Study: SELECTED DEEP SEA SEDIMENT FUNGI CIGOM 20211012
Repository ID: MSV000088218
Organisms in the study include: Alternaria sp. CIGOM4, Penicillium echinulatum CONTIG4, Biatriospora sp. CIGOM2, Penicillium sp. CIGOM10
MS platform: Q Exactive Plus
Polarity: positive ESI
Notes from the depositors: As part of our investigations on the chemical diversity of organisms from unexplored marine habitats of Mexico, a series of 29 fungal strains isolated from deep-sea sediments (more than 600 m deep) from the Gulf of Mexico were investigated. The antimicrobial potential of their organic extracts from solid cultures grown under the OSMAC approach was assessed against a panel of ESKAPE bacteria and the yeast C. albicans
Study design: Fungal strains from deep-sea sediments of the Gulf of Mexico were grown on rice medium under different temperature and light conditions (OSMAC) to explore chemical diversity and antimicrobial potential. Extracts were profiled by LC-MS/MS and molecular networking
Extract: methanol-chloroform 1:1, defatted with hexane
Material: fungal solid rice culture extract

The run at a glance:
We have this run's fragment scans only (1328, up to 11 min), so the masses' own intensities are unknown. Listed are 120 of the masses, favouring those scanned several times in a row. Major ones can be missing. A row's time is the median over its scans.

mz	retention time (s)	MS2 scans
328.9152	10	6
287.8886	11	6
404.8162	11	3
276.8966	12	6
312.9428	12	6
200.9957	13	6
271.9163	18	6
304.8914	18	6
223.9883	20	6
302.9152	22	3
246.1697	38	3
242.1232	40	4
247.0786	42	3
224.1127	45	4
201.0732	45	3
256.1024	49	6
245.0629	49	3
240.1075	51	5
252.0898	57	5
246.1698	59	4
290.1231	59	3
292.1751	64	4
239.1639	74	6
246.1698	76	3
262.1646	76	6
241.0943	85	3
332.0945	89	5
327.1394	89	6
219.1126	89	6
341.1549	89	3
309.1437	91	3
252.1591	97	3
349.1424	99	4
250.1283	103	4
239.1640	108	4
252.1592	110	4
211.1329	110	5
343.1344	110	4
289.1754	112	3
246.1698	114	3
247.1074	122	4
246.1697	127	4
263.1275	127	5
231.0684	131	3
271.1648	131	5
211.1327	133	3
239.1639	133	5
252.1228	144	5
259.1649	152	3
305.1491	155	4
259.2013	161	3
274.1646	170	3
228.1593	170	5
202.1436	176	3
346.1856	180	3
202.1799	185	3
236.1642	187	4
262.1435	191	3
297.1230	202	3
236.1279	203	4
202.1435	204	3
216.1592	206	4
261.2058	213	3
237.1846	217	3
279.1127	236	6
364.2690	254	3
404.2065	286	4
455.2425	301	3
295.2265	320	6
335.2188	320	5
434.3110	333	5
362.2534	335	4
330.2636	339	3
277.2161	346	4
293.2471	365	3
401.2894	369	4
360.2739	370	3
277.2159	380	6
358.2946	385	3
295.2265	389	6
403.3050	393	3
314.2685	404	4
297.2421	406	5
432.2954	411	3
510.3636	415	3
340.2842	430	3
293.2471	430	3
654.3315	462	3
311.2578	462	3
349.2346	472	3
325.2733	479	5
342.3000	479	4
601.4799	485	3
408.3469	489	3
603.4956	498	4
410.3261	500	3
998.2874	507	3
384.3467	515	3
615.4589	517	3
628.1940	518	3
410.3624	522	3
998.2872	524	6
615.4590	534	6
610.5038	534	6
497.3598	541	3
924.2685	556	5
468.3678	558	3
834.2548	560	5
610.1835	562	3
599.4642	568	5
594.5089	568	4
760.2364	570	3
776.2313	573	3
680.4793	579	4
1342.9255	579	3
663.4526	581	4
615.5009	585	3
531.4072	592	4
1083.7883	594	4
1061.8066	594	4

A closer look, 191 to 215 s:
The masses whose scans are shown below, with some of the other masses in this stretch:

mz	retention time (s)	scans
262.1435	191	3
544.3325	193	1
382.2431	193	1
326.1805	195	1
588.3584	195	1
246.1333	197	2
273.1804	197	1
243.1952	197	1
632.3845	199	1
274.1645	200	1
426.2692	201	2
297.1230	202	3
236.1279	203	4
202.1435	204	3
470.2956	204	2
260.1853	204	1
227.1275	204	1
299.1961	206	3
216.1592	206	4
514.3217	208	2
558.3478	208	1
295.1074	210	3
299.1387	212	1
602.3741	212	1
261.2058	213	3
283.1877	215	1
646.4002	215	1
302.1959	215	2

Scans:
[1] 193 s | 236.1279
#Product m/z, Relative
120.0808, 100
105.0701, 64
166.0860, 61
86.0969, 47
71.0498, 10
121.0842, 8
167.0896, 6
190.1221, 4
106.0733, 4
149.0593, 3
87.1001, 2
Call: [M+H]+ of C13H17NO3; probably Phe-C4:0, CCCC(=O)NC(Cc1ccccc1)C(=O)O or a near isomer.
Annotated peaks: 71.0498: C4H7O+ (loss of C9H11NO2) | 86.0969: C5H12N+ (loss of C8H6O3) | 105.0701: C8H9+ (loss of C5H9NO3) | 120.0808: C8H10N+ (loss of C5H8O3) | 166.0860: C9H12NO2+ (loss of C4H6O) | 190.1221: C12H16NO+ (loss of CH2O2)
Structure candidates for C13H17NO3 [M+H]+, most likely first: Phe-C4:0, CCCC(=O)NC(Cc1ccccc1)C(=O)O, p=0.47 | other, p=0.53

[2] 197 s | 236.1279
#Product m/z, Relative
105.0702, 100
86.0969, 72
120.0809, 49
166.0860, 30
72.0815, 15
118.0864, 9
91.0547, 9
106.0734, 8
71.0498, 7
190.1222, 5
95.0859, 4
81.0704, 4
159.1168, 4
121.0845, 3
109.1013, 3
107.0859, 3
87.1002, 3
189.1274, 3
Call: [M+H]+ of C13H17NO3; probably Phe-C4:0, CCCC(=O)NC(Cc1ccccc1)C(=O)O or a near isomer. Class: Carboxylic acids and derivatives.
Annotated peaks: 71.0498: C4H7O+ (loss of C9H11NO2) | 72.0815: C4H10N+ (loss of C9H8O3) | 86.0969: C5H12N+ (loss of C8H6O3) | 91.0547: C7H7+ (loss of C6H11NO3) | 95.0859: C7H11+ (loss of C6H7NO3) | 105.0702: C8H9+ (loss of C5H9NO3) | 118.0864: C5H12NO2+ (loss of C8H6O) | 120.0809: C8H10N+ (loss of C5H8O3) | 166.0860: C9H12NO2+ (loss of C4H6O) | 190.1222: C12H16NO+ (loss of CH2O2)
Structure candidates for C13H17NO3 [M+H]+, most likely first: Phe-C4:0, CCCC(=O)NC(Cc1ccccc1)C(=O)O, p=0.46 | other, p=0.54

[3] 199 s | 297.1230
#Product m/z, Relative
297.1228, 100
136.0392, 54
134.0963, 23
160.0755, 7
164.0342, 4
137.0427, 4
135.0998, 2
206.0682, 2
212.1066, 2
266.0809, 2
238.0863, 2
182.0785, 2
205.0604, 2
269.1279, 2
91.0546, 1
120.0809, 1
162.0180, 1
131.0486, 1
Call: C17H17N2O3+; most likely C17H16N2O3 as [M+H]+. No structure assigned.
Annotated peaks: 134.0963: C9H12N+ (loss of C8H5NO3) | 136.0392: C7H6NO2+ (loss of C10H11NO) | 160.0755: C10H10NO+ (loss of C7H7NO2) | 164.0342: C8H6NO3+ (loss of C9H11N) | 297.1228: C17H17N2O3+ precursor
Structure candidates for C17H16N2O3 [M+H]+, most likely first: CN1C(=O)c2cc(O)ccc2NC(=O)C1Cc1ccccc1 (in silico), p=0.17 | other, p=0.83

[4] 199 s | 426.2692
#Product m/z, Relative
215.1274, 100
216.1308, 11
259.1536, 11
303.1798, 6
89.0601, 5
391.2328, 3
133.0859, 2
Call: C19H40NO9+; most likely C19H36O9 as [M+NH4]+. No structure assigned.
Annotated peaks: 89.0601: C4H9O2+ | 215.1274: C11H19O4+
Structure candidates for C19H36O9 [M+NH4]+, most likely first: O=C(O)CCCCCCCC(=O)OCCOCCOCCOCCOCCO (in silico), p=0.16 | other, p=0.84

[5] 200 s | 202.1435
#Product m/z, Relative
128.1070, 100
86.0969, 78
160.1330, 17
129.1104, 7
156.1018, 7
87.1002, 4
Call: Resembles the [M+H]+ spectrum of N-acetyl-l-leucine (CC(O)=NC(CC(C)C)C(=O)O, m/z 174.1125); the precursor differs by +C2H4. 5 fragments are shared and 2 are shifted. So [M+H]+ of C10H19NO3.
Annotated peaks: 86.0969: C5H12N+ (loss of C5H8O3) | 128.1070: C7H14NO+ (loss of C3H6O2) | 156.1018: C8H14NO2+ (loss of C2H6O) | 160.1330: C8H18NO2+ (loss of C2H2O)

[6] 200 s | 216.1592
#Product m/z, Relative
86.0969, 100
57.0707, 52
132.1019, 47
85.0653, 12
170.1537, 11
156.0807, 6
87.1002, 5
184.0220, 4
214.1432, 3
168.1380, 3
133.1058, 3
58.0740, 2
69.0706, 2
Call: C11H22NO3+; most likely C11H21NO3 as [M+H]+. No structure assigned.
Annotated peaks: 57.0707: C4H9+ (loss of C7H13NO3) | 85.0653: C5H9O+ (loss of C6H13NO2) | 86.0969: C5H12N+ (loss of C6H10O3) | 132.1019: C6H14NO2+ (loss of C5H8O) | 170.1537: C10H20NO+ (loss of CH2O2)

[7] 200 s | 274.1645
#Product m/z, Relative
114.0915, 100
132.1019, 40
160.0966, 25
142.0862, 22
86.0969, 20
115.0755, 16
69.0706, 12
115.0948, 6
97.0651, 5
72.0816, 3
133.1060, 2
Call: C13H24NO5+; most likely C13H23NO5 as [M+H]+. No structure assigned. Class: Carboxylic acids and derivatives.
Annotated peaks: 69.0706: C5H9+ | 86.0969: C5H12N+ (loss of C8H12O5) | 97.0651: C6H9O+ (loss of C7H15NO4) | 114.0915: C6H12NO+ (loss of C7H12O4) | 115.0755: C6H11O2+ (loss of C7H13NO3) | 132.1019: C6H14NO2+ (loss of C7H10O3) | 142.0862: C7H12NO2+ (loss of C6H12O3) | 160.0966: C7H14NO3+ (loss of C6H10O2)

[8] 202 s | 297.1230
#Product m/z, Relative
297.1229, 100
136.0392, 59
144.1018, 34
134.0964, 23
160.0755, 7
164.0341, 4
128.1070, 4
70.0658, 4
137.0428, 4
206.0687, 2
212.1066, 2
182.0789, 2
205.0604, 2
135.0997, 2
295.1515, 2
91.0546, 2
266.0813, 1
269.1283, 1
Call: C17H17N2O3+; most likely C17H16N2O3 as [M+H]+. No structure assigned.
Annotated peaks: 70.0658: C4H8N+ | 134.0964: C9H12N+ (loss of C8H5NO3) | 136.0392: C7H6NO2+ (loss of C10H11NO) | 160.0755: C10H10NO+ (loss of C7H7NO2) | 164.0341: C8H6NO3+ (loss of C9H11N) | 297.1229: C17H17N2O3+ precursor
Structure candidates for C17H16N2O3 [M+H]+, most likely first: CN1C(=O)c2cc(O)ccc2NC(=O)C1Cc1ccccc1 (in silico), p=0.17 | other, p=0.83

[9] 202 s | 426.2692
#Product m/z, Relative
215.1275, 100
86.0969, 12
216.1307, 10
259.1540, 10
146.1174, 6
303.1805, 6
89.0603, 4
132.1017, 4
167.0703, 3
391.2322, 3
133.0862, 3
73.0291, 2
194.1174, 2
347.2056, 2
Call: C19H40NO9+; most likely C19H36O9 as [M+NH4]+. No structure assigned.
Annotated peaks: 89.0603: C4H9O2+ | 215.1275: C11H19O4+
Structure candidates for C19H36O9 [M+NH4]+, most likely first: O=C(O)CCCCCCCC(=O)OCCOCCOCCOCCOCCO (in silico), p=0.16 | other, p=0.84

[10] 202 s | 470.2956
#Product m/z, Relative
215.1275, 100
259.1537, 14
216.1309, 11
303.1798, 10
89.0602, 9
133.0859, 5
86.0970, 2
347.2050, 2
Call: C21H44NO10+; most likely C21H40O10 as [M+NH4]+. No structure assigned.
Annotated peaks: 89.0602: C4H9O2+ | 133.0859: C6H13O3+ | 215.1275: C11H19O4+
Structure candidates for C21H40O10 [M+NH4]+, most likely first: O=C(O)CCCCCCCC(=O)OCCOCCOCCOCCOCCOCCO (in silico), p=0.21 | other, p=0.79

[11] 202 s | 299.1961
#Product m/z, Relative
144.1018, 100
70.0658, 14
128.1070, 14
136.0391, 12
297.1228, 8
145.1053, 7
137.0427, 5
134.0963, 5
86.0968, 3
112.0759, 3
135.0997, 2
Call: C15H27N2O4+; most likely C15H26N2O4 as [M+H]+. No structure assigned.
Annotated peaks: 70.0658: C4H8N+ | 128.1070: C7H14NO+ (loss of C8H13NO3) | 134.0963: C9H12N+ (loss of C6H15NO4) | 136.0391: C7H6NO2+ | 144.1018: C7H14NO2+ (loss of C8H13NO2)

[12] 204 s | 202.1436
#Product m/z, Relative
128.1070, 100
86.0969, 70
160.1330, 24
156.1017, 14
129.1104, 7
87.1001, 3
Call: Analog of N-acetyl-l-leucine (CC(O)=NC(CC(C)C)C(=O)O); mass difference +28.0313, +C2H4. (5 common, 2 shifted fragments) That gives C10H19NO3 ([M+H]+).
Annotated peaks: 86.0969: C5H12N+ (loss of C5H8O3) | 128.1070: C7H14NO+ (loss of C3H6O2) | 156.1017: C8H14NO2+ (loss of C2H6O) | 160.1330: C8H18NO2+ (loss of C2H2O)

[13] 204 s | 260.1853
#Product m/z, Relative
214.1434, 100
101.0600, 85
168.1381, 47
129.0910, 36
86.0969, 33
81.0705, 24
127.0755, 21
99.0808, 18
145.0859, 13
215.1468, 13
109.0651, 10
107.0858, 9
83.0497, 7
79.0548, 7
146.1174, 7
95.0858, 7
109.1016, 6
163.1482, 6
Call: Ion formula C13H26NO4+; adduct and structure open.
Annotated peaks: 79.0548: C6H7+ | 81.0705: C6H9+ (loss of C7H17NO4) | 83.0497: C5H7O+ (loss of C8H19NO3) | 86.0969: C5H12N+ (loss of C8H14O4) | 95.0858: C7H11+ (loss of C6H15NO4) | 99.0808: C6H11O+ (loss of C7H15NO3) | 101.0600: C5H9O2+ (loss of C8H17NO2) | 107.0858: C8H11+ | 109.0651: C7H9O+ | 109.1016: C8H13+ (loss of C5H13NO4) | 127.0755: C7H11O2+ (loss of C6H15NO2) | 129.0910: C7H13O2+ (loss of C6H13NO2) | 145.0859: C7H13O3+ (loss of C6H13NO) | 146.1174: C7H16NO2+ (loss of C6H10O2) | 163.1482: C12H19+ | 168.1381: C10H18NO+ (loss of C3H8O3) | 214.1434: C11H20NO3+ (loss of C2H6O)

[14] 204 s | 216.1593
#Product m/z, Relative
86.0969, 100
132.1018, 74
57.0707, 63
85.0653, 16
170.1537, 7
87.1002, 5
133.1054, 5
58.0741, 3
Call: C11H22NO3+; most likely C11H21NO3 as [M+H]+. No structure assigned.
Annotated peaks: 57.0707: C4H9+ (loss of C7H13NO3) | 85.0653: C5H9O+ (loss of C6H13NO2) | 86.0969: C5H12N+ (loss of C6H10O3) | 132.1018: C6H14NO2+ (loss of C5H8O) | 170.1537: C10H20NO+ (loss of CH2O2)

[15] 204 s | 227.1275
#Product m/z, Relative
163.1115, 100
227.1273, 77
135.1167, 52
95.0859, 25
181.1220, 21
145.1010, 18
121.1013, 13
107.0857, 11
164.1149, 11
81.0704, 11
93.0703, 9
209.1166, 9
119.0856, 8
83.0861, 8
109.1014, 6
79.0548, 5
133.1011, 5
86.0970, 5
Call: C12H19O4+; most likely C12H18O4 as [M+H]+. No structure assigned.
Annotated peaks: 79.0548: C6H7+ (loss of C6H12O4) | 81.0704: C6H9+ (loss of C6H10O4) | 83.0861: C6H11+ (loss of C6H8O4) | 93.0703: C7H9+ (loss of C5H10O4) | 95.0859: C7H11+ (loss of C5H8O4) | 107.0857: C8H11+ (loss of C4H8O4) | 109.1014: C8H13+ (loss of C4H6O4) | 119.0856: C9H11+ (loss of C3H8O4) | 133.1011: C10H13+ (loss of C2H6O4) | 145.1010: C11H13+ | 163.1115: C11H15O+ (loss of CH2O2 + H2O) | 181.1220: C11H17O2+ (loss of CH2O2) | 209.1166: C12H17O3+ (loss of H2O) | 227.1273: C12H19O4+ precursor

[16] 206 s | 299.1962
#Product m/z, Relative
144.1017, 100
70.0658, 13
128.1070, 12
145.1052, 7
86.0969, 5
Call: C15H27N2O4+; most likely C15H26N2O4 as [M+H]+. No structure assigned. Class: Carboxylic acids and derivatives.
Annotated peaks: 70.0658: C4H8N+ | 86.0969: C5H12N+ | 128.1070: C7H14NO+ (loss of C8H13NO3) | 144.1017: C7H14NO2+ (loss of C8H13NO2)

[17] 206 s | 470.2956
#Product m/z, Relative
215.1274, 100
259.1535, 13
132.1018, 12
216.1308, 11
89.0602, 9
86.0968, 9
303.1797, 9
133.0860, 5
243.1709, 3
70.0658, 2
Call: C21H44NO10+; most likely C21H40O10 as [M+NH4]+. No structure assigned.
Annotated peaks: 89.0602: C4H9O2+ | 133.0860: C6H13O3+ | 215.1274: C11H19O4+
Structure candidates for C21H40O10 [M+NH4]+, most likely first: O=C(O)CCCCCCCC(=O)OCCOCCOCCOCCOCCOCCO (in silico), p=0.21 | other, p=0.79

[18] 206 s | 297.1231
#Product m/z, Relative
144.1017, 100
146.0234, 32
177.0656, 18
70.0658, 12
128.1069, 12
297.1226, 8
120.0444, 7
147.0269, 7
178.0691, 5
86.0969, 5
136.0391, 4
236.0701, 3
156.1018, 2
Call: Ion formula C17H17N2O3+; adduct and structure open. This scan alone may not settle the call.

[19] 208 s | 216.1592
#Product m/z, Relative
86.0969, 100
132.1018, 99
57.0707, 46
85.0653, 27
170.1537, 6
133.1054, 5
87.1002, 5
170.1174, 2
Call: C11H22NO3+; most likely C11H21NO3 as [M+H]+. No structure assigned. Class: Carboxylic acids and derivatives.
Annotated peaks: 57.0707: C4H9+ (loss of C7H13NO3) | 85.0653: C5H9O+ (loss of C6H13NO2) | 86.0969: C5H12N+ (loss of C6H10O3) | 132.1018: C6H14NO2+ (loss of C5H8O) | 170.1537: C10H20NO+ (loss of CH2O2)

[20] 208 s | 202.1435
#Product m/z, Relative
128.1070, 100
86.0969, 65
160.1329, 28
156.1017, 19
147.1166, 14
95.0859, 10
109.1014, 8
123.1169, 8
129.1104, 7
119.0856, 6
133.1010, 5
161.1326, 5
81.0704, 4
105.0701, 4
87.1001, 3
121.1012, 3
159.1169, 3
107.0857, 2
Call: Ion formula probably C10H20NO3+. The call may need more than this one scan.
Annotated peaks: 81.0704: C6H9+ (loss of C4H11NO3) | 86.0969: C5H12N+ (loss of C5H8O3) | 95.0859: C7H11+ (loss of C3H9NO3) | 109.1014: C8H13+ (loss of C2H7NO3) | 119.0856: C9H11+ | 123.1169: C9H15+ (loss of CH5NO3) | 128.1070: C7H14NO+ (loss of C3H6O2) | 156.1017: C8H14NO2+ (loss of C2H6O) | 160.1329: C8H18NO2+ (loss of C2H2O)

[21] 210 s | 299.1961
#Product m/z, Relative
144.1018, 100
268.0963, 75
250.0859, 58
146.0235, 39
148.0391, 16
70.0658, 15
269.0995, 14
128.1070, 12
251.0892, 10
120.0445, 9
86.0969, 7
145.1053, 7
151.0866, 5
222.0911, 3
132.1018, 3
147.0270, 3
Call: C15H27N2O4+; most likely C15H26N2O4 as [M+H]+. No structure assigned. Class: Carboxylic acids and derivatives. This scan alone may not settle the call.
Annotated peaks: 70.0658: C4H8N+ | 86.0969: C5H12N+ | 120.0445: C7H6NO+ | 128.1070: C7H14NO+ (loss of C8H13NO3) | 144.1018: C7H14NO2+ (loss of C8H13NO2) | 148.0391: C8H6NO2+ | 151.0866: C8H11N2O+ (loss of C7H16O3)

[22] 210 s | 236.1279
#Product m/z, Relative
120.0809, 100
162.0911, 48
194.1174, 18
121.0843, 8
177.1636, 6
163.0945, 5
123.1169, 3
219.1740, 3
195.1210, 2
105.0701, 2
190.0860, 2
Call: [M+H]+ of C13H17NO3, probably ethyl 2-acetamido-3-phenylpropanoate, CCOC(=O)C(Cc1ccccc1)NC(C)=O. Class: Carboxylic acids and derivatives.
Annotated peaks: 120.0809: C8H10N+ phenylalanine immonium | 162.0911: C10H12NO+ (piece *C(Cc1ccccc1)NC(C)=O) | 194.1174: C11H16NO2+ (loss of C2H2O)
Structure candidates for C13H17NO3 [M+H]+, most likely first: ethyl 2-acetamido-3-phenylpropanoate, CCOC(=O)C(Cc1ccccc1)NC(C)=O, p=0.80 | other, p=0.20

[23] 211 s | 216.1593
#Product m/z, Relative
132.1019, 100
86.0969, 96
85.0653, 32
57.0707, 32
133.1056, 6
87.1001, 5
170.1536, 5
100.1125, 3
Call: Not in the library, but it fragments like Leu-C7:0 (CCCCCCC(=O)NC(CC(C)C)C(=O)O) offset by -28.0313 = -C2H4. (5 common, 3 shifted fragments) So [M+H]+ of C11H21NO3.
Annotated peaks: 57.0707: C4H9+ (loss of C7H13NO3) | 85.0653: C5H9O+ (loss of C6H13NO2) | 86.0969: C5H12N+ (loss of C6H10O3) | 132.1019: C6H14NO2+ (loss of C5H8O) | 170.1536: C10H20NO+ (loss of CH2O2)

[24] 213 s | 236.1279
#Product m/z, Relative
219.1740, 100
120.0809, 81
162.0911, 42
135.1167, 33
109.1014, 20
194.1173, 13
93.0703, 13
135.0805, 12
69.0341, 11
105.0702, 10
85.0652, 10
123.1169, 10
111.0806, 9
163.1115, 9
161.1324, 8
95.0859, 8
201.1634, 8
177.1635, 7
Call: Ion formula C13H18NO3+; adduct and structure open.
Annotated peaks: 69.0341: C4H5O+ (loss of C9H13NO2) | 85.0652: C5H9O+ (loss of C8H9NO2) | 93.0703: C7H9+ (loss of C6H9NO3) | 95.0859: C7H11+ (loss of C6H7NO3) | 105.0702: C8H9+ (loss of C5H9NO3) | 109.1014: C8H13+ (loss of C5H5NO3) | 111.0806: C7H11O+ (loss of C6H7NO2) | 120.0809: C8H10N+ (loss of C5H8O3) | 123.1169: C9H15+ (loss of C4H3NO3) | 135.0805: C9H11O+ (loss of C4H7NO2) | 161.1324: C12H17+ (loss of CHNO3) | 162.0911: C10H12NO+ (loss of C3H6O2) | 163.1115: C11H15O+ (loss of C2H3NO2) | 194.1173: C11H16NO2+ (loss of C2H2O)

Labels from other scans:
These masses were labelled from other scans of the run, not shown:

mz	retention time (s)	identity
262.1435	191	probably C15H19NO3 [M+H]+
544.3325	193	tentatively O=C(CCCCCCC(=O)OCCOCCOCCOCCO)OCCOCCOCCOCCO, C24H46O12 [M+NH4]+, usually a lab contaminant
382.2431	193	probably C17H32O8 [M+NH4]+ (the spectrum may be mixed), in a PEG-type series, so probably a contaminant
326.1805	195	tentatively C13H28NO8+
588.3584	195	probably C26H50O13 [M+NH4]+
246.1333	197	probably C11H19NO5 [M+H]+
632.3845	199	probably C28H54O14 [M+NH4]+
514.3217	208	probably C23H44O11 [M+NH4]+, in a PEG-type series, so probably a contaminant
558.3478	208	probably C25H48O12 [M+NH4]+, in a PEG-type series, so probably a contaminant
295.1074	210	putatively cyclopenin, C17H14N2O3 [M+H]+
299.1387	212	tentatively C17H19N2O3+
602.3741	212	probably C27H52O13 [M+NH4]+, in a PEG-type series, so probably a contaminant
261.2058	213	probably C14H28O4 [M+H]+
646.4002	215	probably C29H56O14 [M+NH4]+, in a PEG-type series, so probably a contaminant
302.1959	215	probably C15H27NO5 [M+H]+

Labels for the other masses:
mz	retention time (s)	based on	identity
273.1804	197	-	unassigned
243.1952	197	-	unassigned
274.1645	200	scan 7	probably C13H23NO5 [M+H]+
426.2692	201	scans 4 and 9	probably C19H36O9 [M+NH4]+, in a PEG-type series, so probably a contaminant
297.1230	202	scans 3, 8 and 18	probably C17H16N2O3 [M+H]+
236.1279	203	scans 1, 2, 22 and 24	likely Phe-C4:0 or an isomer, C13H17NO3 [M+H]+
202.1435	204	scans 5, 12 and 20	probably C10H19NO3 [M+H]+
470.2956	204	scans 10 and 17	probably C21H40O10 [M+NH4]+, in a PEG-type series, so probably a contaminant
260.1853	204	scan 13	C13H26NO4+
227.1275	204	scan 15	probably C12H18O4 [M+H]+
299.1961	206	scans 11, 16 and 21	probably C15H26N2O4 [M+H]+
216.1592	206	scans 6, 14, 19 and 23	probably C11H21NO3 [M+H]+
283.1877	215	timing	probably [M+Na]+ of the molecule that gives 261.2058 (C14H28O4)

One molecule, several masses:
- At 213 s, 2 masses probably come from one molecule, C14H28O4: 261.2058 [M+H]+ and 283.1877 [M+Na]+.